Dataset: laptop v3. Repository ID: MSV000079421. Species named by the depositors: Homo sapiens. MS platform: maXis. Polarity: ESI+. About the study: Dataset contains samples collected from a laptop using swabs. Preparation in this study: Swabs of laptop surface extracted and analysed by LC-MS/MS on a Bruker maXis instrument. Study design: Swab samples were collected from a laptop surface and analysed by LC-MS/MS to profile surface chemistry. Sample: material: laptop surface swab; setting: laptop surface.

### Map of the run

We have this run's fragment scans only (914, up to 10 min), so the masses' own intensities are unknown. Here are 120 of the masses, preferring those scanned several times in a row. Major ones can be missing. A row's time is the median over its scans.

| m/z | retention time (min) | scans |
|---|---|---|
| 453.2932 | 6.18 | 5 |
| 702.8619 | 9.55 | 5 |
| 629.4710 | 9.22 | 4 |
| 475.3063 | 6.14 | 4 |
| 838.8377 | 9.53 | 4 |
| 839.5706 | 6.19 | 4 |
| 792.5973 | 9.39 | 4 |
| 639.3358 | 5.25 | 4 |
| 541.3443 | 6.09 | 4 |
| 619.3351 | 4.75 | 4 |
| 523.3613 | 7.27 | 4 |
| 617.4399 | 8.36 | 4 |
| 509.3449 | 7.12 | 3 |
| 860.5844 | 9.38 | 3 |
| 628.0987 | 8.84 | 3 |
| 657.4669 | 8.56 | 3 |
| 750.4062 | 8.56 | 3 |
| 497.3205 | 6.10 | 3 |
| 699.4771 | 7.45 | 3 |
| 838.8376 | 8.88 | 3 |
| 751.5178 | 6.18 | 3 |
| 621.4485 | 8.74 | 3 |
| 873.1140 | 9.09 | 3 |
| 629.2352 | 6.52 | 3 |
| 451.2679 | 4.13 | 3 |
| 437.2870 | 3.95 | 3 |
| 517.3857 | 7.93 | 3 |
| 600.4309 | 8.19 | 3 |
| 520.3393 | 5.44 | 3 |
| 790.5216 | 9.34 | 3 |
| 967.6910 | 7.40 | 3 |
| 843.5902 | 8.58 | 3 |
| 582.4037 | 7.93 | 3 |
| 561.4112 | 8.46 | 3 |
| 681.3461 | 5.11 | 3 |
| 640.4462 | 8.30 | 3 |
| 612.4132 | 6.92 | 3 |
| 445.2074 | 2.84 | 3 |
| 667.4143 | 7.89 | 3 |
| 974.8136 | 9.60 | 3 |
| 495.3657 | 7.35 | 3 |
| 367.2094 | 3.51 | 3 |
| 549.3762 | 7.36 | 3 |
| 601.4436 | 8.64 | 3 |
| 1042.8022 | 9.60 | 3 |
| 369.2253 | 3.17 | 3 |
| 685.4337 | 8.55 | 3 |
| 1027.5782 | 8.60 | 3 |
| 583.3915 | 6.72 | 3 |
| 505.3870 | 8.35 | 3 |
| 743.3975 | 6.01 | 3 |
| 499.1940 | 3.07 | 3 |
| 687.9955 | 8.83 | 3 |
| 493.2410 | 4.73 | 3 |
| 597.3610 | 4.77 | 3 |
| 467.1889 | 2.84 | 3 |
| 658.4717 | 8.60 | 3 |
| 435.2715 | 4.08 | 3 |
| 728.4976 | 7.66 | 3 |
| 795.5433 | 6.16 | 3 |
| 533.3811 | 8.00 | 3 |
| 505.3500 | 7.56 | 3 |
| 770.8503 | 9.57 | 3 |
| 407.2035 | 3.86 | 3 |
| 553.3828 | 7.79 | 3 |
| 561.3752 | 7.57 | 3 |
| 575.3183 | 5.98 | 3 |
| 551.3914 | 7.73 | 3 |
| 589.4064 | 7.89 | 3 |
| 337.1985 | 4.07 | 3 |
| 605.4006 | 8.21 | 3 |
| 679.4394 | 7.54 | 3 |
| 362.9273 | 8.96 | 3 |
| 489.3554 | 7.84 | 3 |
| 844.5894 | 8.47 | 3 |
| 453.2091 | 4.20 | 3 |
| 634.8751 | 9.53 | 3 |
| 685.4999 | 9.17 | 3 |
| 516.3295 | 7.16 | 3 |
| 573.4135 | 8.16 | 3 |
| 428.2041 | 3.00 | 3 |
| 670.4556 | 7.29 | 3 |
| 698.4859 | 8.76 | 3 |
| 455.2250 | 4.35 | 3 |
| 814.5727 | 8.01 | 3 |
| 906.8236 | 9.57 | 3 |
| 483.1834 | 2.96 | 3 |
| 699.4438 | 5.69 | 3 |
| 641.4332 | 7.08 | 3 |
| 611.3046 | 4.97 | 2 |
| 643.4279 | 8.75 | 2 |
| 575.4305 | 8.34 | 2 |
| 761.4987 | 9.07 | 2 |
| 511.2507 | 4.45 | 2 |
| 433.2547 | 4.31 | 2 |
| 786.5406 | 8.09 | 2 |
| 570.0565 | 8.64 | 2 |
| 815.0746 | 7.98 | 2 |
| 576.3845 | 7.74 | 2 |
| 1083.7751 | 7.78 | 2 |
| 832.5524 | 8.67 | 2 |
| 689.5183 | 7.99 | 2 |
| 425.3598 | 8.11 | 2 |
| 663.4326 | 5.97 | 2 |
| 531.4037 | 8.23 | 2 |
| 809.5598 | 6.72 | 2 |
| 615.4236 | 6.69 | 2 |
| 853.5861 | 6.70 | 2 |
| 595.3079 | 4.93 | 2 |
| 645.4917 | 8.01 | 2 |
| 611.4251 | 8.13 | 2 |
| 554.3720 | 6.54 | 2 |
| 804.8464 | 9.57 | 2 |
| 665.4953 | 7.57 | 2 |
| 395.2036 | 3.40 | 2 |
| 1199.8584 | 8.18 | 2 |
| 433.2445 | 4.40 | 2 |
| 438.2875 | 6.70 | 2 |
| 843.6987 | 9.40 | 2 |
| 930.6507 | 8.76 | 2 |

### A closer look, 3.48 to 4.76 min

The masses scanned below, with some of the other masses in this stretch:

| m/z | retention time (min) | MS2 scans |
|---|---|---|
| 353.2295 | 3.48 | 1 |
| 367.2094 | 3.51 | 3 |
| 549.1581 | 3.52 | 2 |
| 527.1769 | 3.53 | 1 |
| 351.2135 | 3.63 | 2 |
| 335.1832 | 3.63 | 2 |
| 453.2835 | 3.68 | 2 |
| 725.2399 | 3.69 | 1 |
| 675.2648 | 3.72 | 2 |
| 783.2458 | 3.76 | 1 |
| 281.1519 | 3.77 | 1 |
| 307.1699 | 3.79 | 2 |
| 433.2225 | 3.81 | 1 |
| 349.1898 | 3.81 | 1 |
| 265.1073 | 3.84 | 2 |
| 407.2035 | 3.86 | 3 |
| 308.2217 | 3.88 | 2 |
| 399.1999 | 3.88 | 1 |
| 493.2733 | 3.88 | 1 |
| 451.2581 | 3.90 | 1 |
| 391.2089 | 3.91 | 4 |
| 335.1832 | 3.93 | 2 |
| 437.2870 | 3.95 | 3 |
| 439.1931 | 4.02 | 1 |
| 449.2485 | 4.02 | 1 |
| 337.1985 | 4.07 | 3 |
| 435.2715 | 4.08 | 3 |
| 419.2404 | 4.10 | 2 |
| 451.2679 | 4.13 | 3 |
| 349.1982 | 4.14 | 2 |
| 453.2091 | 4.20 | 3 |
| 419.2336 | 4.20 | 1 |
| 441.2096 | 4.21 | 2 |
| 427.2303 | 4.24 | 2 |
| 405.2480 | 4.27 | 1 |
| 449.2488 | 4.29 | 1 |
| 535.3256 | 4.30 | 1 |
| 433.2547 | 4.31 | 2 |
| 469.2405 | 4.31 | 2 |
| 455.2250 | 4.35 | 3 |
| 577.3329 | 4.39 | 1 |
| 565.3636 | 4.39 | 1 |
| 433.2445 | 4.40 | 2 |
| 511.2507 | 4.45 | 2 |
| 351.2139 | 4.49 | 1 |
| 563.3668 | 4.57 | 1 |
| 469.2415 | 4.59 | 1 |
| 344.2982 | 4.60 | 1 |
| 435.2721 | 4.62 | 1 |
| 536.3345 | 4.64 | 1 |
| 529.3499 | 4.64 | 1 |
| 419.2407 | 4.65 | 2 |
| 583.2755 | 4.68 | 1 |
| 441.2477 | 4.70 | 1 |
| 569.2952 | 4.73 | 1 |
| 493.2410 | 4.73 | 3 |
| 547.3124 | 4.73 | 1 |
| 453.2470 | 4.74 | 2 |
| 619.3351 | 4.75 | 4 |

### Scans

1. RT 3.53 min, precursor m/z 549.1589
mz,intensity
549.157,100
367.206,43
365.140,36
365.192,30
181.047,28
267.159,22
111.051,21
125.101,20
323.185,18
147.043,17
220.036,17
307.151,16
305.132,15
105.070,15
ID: Best ion formula, uncertain: C24H30NaO13+. This scan alone may not settle the call.

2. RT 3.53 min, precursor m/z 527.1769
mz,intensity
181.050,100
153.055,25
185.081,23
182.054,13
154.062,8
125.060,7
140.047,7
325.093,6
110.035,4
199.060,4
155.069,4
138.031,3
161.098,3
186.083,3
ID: [M+H]+ of C24H30O13; a weak lead is COc1cc(C(=O)OCC2OC(Oc3cc(OC)c(OC)c(OC)c3)C(O)C(O)C2O)cc(OC)c1O or something close to it. Likely class: Tannins.
Possible structures for C24H30O13 [M+H]+ (probability): COc1cc(C(=O)OCC2OC(Oc3cc(OC)c(OC)c(OC)c3)C(O)C(O)C2O)cc(OC)c1O (0.12); COc1cc(OC)c(OC2OC(COC(=O)c3cc(OC)c(O)c(OC)c3)C(O)C(O)C2O)c(OC)c1 (in silico) (0.04); not listed (0.84)
Annotated peaks: 125.060 = C7H9O2+; 153.055 = C8H9O3+; 181.050 = C9H9O4+; 185.081 = C9H13O4+; 325.093 = C15H17O8+

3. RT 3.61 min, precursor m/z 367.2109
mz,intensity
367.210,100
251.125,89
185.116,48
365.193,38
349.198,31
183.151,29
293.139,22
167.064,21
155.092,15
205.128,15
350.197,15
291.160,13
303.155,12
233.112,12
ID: Best ion formula, uncertain: C20H31O6+. This scan alone may not settle the call.

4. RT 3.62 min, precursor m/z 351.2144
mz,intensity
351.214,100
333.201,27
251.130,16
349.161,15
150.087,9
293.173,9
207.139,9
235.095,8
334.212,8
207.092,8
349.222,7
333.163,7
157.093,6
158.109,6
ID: Best ion formula, uncertain: C20H31O5+. This spectrum alone may not be enough to confirm it.

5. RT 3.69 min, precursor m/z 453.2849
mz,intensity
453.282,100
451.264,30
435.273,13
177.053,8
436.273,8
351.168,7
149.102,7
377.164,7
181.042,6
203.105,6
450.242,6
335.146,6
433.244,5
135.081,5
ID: Best ion formula, uncertain: C25H41O7+.

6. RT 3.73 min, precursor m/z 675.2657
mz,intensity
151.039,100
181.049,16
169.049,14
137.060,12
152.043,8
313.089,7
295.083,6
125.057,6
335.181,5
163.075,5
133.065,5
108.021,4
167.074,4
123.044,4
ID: [M+H]+ of C34H42O14; a weak lead is COc1cc(CC(CO)C(CO)Cc2ccc(OC3OC(COC(=O)c4ccc(O)c(OC)c4)C(O)C(O)C3O)c(OC)c2)ccc1O or something close to it.
Possible structures for C34H42O14 [M+H]+ (probability): COc1cc(CC(CO)C(CO)Cc2ccc(OC3OC(COC(=O)c4ccc(O)c(OC)c4)C(O)C(O)C3O)c(OC)c2)ccc1O (0.41); not listed (0.59)
Annotated peaks: 133.065 = C9H9O+; 137.060 = C8H9O2+; 151.039 = C8H7O3+; 163.075 = C10H11O2+; 169.049 = C8H9O4+; 181.049 = C9H9O4+; 295.083 = C14H15O7+; 335.181 = C26H23+

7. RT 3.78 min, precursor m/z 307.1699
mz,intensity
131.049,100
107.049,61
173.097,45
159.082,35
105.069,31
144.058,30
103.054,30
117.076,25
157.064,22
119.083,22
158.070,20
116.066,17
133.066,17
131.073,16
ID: Best ion formula, uncertain: C21H23O2+. Possibly formed in the source.

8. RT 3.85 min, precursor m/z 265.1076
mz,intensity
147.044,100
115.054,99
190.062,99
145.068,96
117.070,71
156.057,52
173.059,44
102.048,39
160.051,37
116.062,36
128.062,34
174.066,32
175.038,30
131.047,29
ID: C14H17O5+; most likely C14H16O5 as [M+H]+. No structure assigned.
Possible structures for C14H16O5 [M+H]+ (probability): COC(=O)C=CC=Cc1cc(OC)c(O)c(OC)c1 (0.10); not listed (0.90)
Annotated peaks: 115.054 = C9H7+; 116.062 = C9H8+•; 117.070 = C9H9+; 128.062 = C10H8+•; 147.044 = C9H7O2+; 156.057 = C11H8O+•; 173.059 = C11H9O2+; 174.066 = C11H10O2+•; 175.038 = C10H7O3+; 190.062 = C11H10O3+•

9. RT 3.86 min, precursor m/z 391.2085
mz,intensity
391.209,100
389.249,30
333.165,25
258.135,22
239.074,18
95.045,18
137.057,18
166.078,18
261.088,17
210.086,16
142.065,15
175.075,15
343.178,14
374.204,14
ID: Best ion formula, uncertain: C20H32NaO6+.

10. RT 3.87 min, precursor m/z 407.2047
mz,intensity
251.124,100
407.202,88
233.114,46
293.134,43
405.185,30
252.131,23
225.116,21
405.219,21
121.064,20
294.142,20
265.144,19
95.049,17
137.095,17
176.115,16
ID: Best ion formula, uncertain: C20H32NaO7+. This spectrum alone may not be enough to confirm it.

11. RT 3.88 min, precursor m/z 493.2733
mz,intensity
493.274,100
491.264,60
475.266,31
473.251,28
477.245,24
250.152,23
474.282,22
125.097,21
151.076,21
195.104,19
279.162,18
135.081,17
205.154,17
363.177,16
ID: By mass alone: 135.081 C9H11O+, 125.097 C8H13O+. Formula: undetermined. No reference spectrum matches.

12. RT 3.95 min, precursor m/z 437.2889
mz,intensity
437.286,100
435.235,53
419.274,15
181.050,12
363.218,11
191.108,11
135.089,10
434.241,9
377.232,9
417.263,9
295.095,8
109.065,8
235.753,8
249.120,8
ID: By mass alone: 109.065 C7H9O+. Formula: undetermined. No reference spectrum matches.

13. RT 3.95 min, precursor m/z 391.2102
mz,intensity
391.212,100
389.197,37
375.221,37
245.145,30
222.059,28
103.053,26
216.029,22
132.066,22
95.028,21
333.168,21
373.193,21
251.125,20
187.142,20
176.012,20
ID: Best ion formula, uncertain: C20H32NaO6+. This scan alone may not settle the call. Some main peaks are unassigned, so the spectrum may be mixed.

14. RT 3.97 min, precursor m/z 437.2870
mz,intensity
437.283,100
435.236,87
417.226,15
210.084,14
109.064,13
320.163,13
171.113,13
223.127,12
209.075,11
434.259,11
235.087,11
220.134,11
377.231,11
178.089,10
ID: Formula: undetermined. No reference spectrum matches.

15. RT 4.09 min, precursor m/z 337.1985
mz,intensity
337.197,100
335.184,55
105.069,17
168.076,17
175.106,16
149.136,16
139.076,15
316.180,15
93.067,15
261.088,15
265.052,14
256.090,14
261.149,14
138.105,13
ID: By mass alone: 139.076 C8H11O2+, 105.069 C8H9+. Formula: undetermined. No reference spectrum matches.

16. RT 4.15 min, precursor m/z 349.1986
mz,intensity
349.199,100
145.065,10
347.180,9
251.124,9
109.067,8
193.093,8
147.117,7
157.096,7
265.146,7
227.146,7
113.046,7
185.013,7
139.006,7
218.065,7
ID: Best ion formula, uncertain: C20H29O5+. This scan alone may not settle the call.

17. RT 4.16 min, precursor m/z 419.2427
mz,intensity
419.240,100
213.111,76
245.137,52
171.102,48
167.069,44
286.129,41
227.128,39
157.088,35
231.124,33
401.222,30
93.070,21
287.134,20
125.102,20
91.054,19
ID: Best ion formula, uncertain: C24H35O6+.

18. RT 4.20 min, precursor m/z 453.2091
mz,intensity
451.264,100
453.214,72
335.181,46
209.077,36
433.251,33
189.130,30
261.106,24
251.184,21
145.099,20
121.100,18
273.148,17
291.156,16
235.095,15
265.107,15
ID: Neutral losses: C6H10O5 to 291.156. Formula: undetermined. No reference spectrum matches.

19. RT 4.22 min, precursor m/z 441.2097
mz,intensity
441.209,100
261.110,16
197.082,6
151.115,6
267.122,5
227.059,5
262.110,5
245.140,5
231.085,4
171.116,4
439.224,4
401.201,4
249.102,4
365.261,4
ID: Best ion formula, uncertain: C20H34NaO9+. This ion alone may not settle the call.

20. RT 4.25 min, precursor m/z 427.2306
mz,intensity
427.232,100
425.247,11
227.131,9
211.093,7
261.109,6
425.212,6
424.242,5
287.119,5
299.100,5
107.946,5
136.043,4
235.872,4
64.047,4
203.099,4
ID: Best ion formula, uncertain: C20H36NaO8+. This ion alone may not settle the call.

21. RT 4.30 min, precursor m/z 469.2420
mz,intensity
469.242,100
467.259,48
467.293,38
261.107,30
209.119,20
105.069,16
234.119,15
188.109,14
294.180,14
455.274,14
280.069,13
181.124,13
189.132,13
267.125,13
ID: Formula: undetermined. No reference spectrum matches.

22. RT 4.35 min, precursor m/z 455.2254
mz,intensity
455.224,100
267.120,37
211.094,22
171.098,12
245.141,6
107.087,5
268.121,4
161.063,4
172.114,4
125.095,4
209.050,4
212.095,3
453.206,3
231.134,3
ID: Best ion formula, uncertain: C21H36NaO9+.
Annotated peaks: 125.095 = C6H14NaO+; 171.098 = C7H16NaO3+; 211.094 = C9H16NaO4+; 231.134 = C13H20NaO2+; 267.120 = C12H20NaO5+; 455.224 = C21H36NaO9+ precursor

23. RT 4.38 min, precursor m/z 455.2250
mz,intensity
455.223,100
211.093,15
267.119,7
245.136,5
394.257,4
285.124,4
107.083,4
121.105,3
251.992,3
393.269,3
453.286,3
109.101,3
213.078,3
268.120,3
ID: Best ion formula, uncertain: C21H36NaO9+.

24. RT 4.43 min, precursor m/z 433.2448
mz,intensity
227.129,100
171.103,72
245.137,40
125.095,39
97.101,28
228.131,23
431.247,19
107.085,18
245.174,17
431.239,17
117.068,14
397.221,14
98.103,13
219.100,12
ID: By mass alone: 107.085 C8H11+, 97.101 C7H13+. Formula: undetermined. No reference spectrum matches.

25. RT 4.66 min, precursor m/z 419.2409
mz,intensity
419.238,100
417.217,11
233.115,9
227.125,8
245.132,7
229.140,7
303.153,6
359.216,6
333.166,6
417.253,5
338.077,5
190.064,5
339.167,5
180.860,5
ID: Best ion formula, uncertain: C22H36NaO6+.

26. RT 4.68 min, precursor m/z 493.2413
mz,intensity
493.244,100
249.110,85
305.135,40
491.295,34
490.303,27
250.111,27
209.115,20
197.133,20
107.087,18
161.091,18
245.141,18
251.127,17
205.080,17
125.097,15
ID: By mass alone: 161.091 C6H13N2O3+, 125.097 C8H13O+. Formula: undetermined. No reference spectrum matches.

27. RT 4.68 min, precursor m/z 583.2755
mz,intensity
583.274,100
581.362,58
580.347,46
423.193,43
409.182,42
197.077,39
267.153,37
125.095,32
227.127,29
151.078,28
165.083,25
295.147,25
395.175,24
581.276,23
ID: Formula: undetermined. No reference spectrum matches.

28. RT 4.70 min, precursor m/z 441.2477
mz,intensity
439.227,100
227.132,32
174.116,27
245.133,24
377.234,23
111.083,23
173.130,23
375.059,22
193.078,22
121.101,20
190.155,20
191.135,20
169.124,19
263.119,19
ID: By mass alone: 121.101 C9H13+. Formula: undetermined. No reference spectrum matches.

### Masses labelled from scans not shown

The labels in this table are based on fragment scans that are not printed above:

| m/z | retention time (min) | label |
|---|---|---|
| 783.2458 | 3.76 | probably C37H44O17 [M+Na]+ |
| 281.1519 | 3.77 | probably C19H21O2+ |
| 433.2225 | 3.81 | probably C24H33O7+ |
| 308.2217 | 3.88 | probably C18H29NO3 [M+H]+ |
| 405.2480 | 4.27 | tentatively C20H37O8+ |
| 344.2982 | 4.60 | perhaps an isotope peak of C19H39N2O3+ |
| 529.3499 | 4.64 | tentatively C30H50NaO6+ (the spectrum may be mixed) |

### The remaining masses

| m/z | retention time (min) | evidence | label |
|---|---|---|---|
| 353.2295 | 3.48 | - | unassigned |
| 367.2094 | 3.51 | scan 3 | tentatively C20H31O6+ |
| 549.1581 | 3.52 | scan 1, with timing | probably [M+Na]+ of the molecule that gives 527.1769 (C24H30O13) |
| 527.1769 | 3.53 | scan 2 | tentatively COc1cc(C(=O)OCC2OC(Oc3cc(OC)c(OC)c(OC)c3)C(O)C(O)C2O)cc(OC)c1O or an isomer, C24H30O13 [M+H]+ |
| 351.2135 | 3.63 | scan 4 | tentatively C20H31O5+ |
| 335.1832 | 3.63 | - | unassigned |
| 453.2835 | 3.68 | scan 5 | tentatively C25H41O7+ |
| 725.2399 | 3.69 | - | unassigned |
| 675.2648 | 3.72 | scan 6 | tentatively COc1cc(CC(CO)C(CO)Cc2ccc(OC3OC(COC(=O)c4ccc(O)c(OC)c4)C(O)C(O)C3O)c(OC)c2)ccc1O or an isomer, C34H42O14 [M+H]+ |
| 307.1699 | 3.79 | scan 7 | tentatively C21H23O2+ |
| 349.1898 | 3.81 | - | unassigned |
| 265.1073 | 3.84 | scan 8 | probably C14H16O5 [M+H]+ |
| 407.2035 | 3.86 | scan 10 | tentatively C20H32NaO7+ |
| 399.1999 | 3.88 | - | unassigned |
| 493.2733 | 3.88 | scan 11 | unassigned |
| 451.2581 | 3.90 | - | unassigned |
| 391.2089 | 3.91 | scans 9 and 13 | tentatively C20H32NaO6+ |
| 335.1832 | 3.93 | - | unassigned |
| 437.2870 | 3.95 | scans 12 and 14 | unassigned |
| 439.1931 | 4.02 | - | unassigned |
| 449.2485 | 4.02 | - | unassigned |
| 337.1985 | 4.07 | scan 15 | unassigned |
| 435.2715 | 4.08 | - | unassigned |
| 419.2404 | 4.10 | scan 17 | tentatively C24H35O6+ |
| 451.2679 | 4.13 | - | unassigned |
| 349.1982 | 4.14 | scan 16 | tentatively C20H29O5+ |
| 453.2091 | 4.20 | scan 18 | unassigned |
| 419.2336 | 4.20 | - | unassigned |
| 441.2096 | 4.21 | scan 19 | tentatively C20H34NaO9+ |
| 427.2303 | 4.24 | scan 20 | tentatively C20H36NaO8+ |
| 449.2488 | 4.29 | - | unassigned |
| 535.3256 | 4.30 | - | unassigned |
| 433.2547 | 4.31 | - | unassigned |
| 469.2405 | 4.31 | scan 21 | unassigned |
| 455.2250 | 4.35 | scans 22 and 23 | tentatively C21H36NaO9+ |
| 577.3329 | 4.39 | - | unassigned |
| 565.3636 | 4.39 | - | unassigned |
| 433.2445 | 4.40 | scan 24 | unassigned |
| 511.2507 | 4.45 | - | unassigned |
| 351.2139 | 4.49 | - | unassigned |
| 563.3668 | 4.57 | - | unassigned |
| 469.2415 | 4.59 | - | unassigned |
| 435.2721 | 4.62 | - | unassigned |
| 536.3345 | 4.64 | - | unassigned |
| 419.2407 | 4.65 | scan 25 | tentatively C22H36NaO6+ |
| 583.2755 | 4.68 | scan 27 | unassigned |
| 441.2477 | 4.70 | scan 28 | unassigned |
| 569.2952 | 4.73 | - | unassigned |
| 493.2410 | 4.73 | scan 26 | unassigned |
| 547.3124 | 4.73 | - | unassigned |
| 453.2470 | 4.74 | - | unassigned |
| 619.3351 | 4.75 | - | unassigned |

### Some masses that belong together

- At 3.53 min, 2 masses probably come from one molecule, tentatively COc1cc(C(=O)OCC2OC(Oc3cc(OC)c(OC)c(OC)c3)C(O)C(O)C2O)cc(OC)c1O or an isomer (C24H30O13): 527.1769 [M+H]+ and 549.1581 [M+Na]+.